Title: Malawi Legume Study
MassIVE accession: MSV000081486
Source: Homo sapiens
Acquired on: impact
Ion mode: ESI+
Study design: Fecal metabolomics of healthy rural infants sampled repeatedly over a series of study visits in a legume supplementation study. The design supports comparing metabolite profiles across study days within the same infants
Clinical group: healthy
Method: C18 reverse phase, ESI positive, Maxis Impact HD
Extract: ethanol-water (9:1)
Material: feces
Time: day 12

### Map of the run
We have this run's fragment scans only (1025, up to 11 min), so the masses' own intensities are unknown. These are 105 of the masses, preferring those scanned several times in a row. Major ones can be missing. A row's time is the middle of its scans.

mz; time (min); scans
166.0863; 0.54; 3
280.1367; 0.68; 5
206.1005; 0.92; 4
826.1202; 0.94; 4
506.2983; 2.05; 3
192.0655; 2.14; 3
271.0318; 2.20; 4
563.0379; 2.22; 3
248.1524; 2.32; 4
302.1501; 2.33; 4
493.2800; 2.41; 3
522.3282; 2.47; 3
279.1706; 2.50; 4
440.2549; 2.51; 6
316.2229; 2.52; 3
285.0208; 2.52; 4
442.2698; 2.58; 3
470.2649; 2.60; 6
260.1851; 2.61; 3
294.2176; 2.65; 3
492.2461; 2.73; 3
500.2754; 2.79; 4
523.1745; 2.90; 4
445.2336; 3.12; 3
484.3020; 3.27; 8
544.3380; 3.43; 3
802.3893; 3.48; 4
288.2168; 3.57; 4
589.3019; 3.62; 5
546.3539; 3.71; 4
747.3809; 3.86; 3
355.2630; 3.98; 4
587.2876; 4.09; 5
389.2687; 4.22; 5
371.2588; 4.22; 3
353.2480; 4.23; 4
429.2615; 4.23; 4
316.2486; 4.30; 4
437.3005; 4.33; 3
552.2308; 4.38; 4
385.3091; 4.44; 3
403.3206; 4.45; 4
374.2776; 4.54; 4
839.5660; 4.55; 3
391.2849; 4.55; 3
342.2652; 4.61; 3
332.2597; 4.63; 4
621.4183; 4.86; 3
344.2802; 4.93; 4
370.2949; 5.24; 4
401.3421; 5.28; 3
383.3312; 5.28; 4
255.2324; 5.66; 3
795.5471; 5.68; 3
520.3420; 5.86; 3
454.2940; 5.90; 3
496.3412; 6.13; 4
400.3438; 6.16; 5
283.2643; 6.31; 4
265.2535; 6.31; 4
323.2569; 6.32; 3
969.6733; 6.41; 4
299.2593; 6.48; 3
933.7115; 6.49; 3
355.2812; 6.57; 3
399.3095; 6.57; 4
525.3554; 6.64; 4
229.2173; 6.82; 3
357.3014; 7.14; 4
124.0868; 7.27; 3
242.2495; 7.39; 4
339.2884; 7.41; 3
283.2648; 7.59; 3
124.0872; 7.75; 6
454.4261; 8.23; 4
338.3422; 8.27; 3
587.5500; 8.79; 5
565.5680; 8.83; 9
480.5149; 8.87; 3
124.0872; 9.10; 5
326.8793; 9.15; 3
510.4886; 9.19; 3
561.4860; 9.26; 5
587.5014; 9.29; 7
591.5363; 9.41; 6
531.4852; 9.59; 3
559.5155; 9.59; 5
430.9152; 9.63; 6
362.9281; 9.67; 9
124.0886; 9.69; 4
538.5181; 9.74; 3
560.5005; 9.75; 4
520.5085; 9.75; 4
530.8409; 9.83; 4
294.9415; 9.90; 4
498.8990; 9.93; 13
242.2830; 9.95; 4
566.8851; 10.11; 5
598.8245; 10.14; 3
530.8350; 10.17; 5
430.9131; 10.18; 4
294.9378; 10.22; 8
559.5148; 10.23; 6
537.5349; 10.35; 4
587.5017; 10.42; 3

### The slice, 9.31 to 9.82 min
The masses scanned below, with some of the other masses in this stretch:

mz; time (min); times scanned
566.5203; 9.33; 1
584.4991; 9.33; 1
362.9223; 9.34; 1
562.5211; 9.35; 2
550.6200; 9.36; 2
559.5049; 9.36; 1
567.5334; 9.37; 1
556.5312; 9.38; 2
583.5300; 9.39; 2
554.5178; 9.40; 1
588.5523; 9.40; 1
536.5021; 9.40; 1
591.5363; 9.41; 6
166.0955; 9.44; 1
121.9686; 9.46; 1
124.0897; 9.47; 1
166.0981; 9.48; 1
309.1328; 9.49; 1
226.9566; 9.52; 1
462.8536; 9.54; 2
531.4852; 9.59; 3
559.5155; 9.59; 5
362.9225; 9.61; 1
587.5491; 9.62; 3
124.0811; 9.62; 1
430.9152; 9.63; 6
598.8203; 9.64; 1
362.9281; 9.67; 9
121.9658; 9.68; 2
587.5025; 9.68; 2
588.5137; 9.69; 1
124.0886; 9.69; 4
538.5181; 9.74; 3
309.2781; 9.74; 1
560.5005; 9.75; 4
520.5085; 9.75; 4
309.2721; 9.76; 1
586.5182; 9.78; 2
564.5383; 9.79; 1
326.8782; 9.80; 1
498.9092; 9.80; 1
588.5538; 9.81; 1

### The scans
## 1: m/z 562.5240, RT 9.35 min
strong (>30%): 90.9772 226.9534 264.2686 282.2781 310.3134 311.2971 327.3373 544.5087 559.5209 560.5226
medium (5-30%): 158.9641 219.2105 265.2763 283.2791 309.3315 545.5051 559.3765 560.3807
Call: Ion formula C36H68NO3+; adduct and structure open.

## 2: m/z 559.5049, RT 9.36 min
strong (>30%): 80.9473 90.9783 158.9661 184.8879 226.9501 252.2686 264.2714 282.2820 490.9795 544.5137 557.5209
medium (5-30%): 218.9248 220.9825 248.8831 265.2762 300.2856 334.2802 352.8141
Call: Ion formula probably C32H67N2O5+.

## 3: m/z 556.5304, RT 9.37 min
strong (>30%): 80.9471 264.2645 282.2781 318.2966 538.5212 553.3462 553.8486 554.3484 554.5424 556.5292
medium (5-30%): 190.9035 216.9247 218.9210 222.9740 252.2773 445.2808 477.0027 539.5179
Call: Ion formula C34H70NO4+; adduct and structure open. Some main peaks are unassigned, so the spectrum may be mixed.

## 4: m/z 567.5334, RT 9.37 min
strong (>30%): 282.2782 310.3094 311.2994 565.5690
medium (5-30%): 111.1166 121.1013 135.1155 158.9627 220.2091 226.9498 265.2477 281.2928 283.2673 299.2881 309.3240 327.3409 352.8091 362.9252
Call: Ion formula C36H71O4+; adduct and structure open. A better scan would help confirm this. Some main peaks are unassigned, so the spectrum may be mixed.

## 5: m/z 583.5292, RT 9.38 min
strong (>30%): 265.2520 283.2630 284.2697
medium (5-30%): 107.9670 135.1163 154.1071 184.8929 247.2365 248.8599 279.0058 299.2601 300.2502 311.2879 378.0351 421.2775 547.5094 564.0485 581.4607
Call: Ion formula C36H71O5+; adduct and structure open.

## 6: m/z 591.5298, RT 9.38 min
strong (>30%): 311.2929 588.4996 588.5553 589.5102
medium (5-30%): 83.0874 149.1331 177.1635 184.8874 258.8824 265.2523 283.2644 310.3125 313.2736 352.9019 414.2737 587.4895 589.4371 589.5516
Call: Ion formula probably C38H71O4+. A better scan would help confirm this. Some main peaks are unassigned, so the spectrum may be mixed.

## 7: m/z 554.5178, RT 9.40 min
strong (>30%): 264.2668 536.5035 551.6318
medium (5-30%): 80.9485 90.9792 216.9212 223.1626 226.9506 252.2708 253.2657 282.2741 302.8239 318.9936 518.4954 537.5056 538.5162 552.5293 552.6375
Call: Ion formula C34H68NO4+; adduct and structure open. Some main peaks are unassigned, so the spectrum may be mixed.

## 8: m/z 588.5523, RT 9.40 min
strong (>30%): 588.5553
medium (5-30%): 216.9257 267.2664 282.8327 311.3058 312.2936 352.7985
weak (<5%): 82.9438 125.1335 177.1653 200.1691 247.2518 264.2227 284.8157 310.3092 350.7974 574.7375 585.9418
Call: Low-mass fragments fit 125.1335 C9H17+.

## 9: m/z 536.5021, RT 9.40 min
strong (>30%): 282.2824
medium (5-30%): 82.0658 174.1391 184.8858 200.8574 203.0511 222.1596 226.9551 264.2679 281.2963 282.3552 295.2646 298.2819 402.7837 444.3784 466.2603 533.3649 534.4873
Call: Ion formula C34H66NO3+; adduct and structure open. A better scan would help confirm this. Some main peaks are unassigned, so the spectrum may be mixed.

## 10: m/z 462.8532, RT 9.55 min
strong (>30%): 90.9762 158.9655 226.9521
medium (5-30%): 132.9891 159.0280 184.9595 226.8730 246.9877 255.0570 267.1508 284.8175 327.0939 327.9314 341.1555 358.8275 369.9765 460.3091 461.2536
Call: Likely inorganic or metal-containing ion. Confidence 0.80.

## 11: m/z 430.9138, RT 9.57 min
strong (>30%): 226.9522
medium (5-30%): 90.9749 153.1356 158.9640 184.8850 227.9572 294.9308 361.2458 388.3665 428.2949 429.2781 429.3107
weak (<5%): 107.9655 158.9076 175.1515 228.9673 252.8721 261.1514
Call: Likely salt cluster ion. Confidence 0.80.

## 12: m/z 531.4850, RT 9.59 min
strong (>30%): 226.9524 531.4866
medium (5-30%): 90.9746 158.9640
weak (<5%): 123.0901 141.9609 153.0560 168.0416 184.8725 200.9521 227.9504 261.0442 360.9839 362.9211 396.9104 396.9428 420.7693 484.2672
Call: Ion formula C32H64N2NaO2+; adduct and structure open. This ion alone may not settle the call.

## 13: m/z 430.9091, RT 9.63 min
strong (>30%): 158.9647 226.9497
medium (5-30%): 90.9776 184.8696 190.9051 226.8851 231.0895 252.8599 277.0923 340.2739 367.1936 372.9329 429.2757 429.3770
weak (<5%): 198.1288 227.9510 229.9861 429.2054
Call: Likely inorganic or metal-containing ion. Confidence 0.80.

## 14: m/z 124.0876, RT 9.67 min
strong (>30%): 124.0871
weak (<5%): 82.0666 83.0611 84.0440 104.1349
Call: Ion formula probably C6H10N3+. A better scan would help confirm this.

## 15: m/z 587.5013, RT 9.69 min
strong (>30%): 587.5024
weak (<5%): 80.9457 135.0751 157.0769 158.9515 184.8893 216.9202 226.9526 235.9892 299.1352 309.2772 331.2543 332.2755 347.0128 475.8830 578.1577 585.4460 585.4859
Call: Ion formula C36H68NaO4+; adduct and structure open. This ion alone may not settle the call.

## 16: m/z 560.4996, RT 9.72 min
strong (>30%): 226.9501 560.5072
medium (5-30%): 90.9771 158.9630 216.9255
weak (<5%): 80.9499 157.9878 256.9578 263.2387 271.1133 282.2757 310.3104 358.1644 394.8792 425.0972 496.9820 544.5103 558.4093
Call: Ion formula probably C36H66NO3+. A better scan would help confirm this.

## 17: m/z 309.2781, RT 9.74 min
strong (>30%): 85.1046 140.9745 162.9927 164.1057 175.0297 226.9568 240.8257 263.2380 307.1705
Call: Ion formula probably C20H37O2+. A better scan would help confirm this.

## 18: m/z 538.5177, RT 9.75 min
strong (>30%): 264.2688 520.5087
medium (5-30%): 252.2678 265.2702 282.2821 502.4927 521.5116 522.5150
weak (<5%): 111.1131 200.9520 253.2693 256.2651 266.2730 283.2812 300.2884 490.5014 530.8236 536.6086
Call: Fragments are those of a ceramide. Mass fits Cer 18:1;O2/16:0, C34H67NO3, as [M+H]+.
Peak assignments:
  520.5087 C34H66NO2+
  264.2688 C18H34N+
  252.2678 C17H34N+

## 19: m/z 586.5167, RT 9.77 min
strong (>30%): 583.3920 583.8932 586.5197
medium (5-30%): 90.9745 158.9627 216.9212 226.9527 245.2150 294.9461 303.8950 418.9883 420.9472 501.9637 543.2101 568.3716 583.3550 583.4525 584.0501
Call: Ion formula C36H69NNaO3+; adduct and structure open. This ion alone may not settle the call. Some main peaks are unassigned, so the spectrum may be mixed.

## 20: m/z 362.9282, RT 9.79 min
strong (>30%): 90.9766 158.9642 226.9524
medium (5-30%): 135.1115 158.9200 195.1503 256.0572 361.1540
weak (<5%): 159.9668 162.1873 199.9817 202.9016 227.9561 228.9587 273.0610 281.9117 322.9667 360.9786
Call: Likely salt cluster ion. Confidence 0.80.

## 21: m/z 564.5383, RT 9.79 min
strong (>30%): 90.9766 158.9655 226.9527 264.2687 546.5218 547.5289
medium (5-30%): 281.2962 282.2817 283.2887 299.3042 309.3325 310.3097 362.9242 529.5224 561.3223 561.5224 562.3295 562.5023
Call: [M+H]+ of Cer 18:1;O2/18:1, C36H69NO3 (rule-based lipid annotation). Double-bond positions are not determined.
Peak assignments:
  546.5218 C36H68NO2+
  310.3097 C20H40NO+
  282.2817 C18H36NO+
  264.2687 C18H34N+

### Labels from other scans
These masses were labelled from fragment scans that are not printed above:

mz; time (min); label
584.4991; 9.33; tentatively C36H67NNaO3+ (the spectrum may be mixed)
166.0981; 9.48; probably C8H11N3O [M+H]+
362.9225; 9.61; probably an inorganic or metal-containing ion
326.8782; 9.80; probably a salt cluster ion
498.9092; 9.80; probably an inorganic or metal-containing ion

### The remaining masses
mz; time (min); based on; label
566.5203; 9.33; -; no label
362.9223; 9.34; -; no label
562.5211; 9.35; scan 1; probably C36H68NO3+
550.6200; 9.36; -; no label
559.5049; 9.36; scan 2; tentatively C32H67N2O5+
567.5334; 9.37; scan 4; probably C36H71O4+ (the spectrum may be mixed)
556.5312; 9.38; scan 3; probably C34H70NO4+ (the spectrum may be mixed)
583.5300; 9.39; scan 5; probably C36H71O5+
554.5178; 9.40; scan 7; probably C34H68NO4+ (the spectrum may be mixed)
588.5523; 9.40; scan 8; no label
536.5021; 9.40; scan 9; probably C34H66NO3+ (the spectrum may be mixed)
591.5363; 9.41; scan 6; tentatively C38H71O4+ (the spectrum may be mixed)
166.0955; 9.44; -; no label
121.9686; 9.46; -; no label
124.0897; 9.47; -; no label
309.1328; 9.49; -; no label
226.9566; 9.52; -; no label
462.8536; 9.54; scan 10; probably an inorganic or metal-containing ion
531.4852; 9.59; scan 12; probably C32H64N2NaO2+
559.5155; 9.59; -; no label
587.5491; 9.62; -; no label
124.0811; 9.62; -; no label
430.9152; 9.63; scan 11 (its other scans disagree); probably a salt cluster ion
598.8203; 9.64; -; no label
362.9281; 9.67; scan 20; probably a salt cluster ion
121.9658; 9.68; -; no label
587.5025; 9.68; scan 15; probably C36H68NaO4+
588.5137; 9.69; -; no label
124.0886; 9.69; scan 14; tentatively C6H10N3+
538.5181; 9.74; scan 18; Cer 18:1;O2/16:0, C34H67NO3 [M+H]+
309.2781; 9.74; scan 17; tentatively C20H37O2+
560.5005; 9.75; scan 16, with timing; tentatively C36H66NO3+, though it may just be [M+Na]+ of the molecule that gives 538.5181 (Cer 18:1;O2/16:0)
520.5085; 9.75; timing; probably [M+H-H2O]+ of the molecule that gives 538.5181 (Cer 18:1;O2/16:0)
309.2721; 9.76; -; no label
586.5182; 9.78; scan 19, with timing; probably [M+Na]+ of the molecule that gives 564.5383 (Cer 18:1;O2/18:1)
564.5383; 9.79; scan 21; Cer 18:1;O2/18:1, C36H69NO3 [M+H]+
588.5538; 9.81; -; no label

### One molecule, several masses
- At 9.74 min, 2 masses probably come from one molecule, Cer 18:1;O2/16:0 (C34H67NO3): 538.5181 [M+H]+ and 520.5085 [M+H-H2O]+.
- At 9.79 min, 2 masses probably come from one molecule, Cer 18:1;O2/18:1 (C36H69NO3): 564.5383 [M+H]+ and 586.5182 [M+Na]+.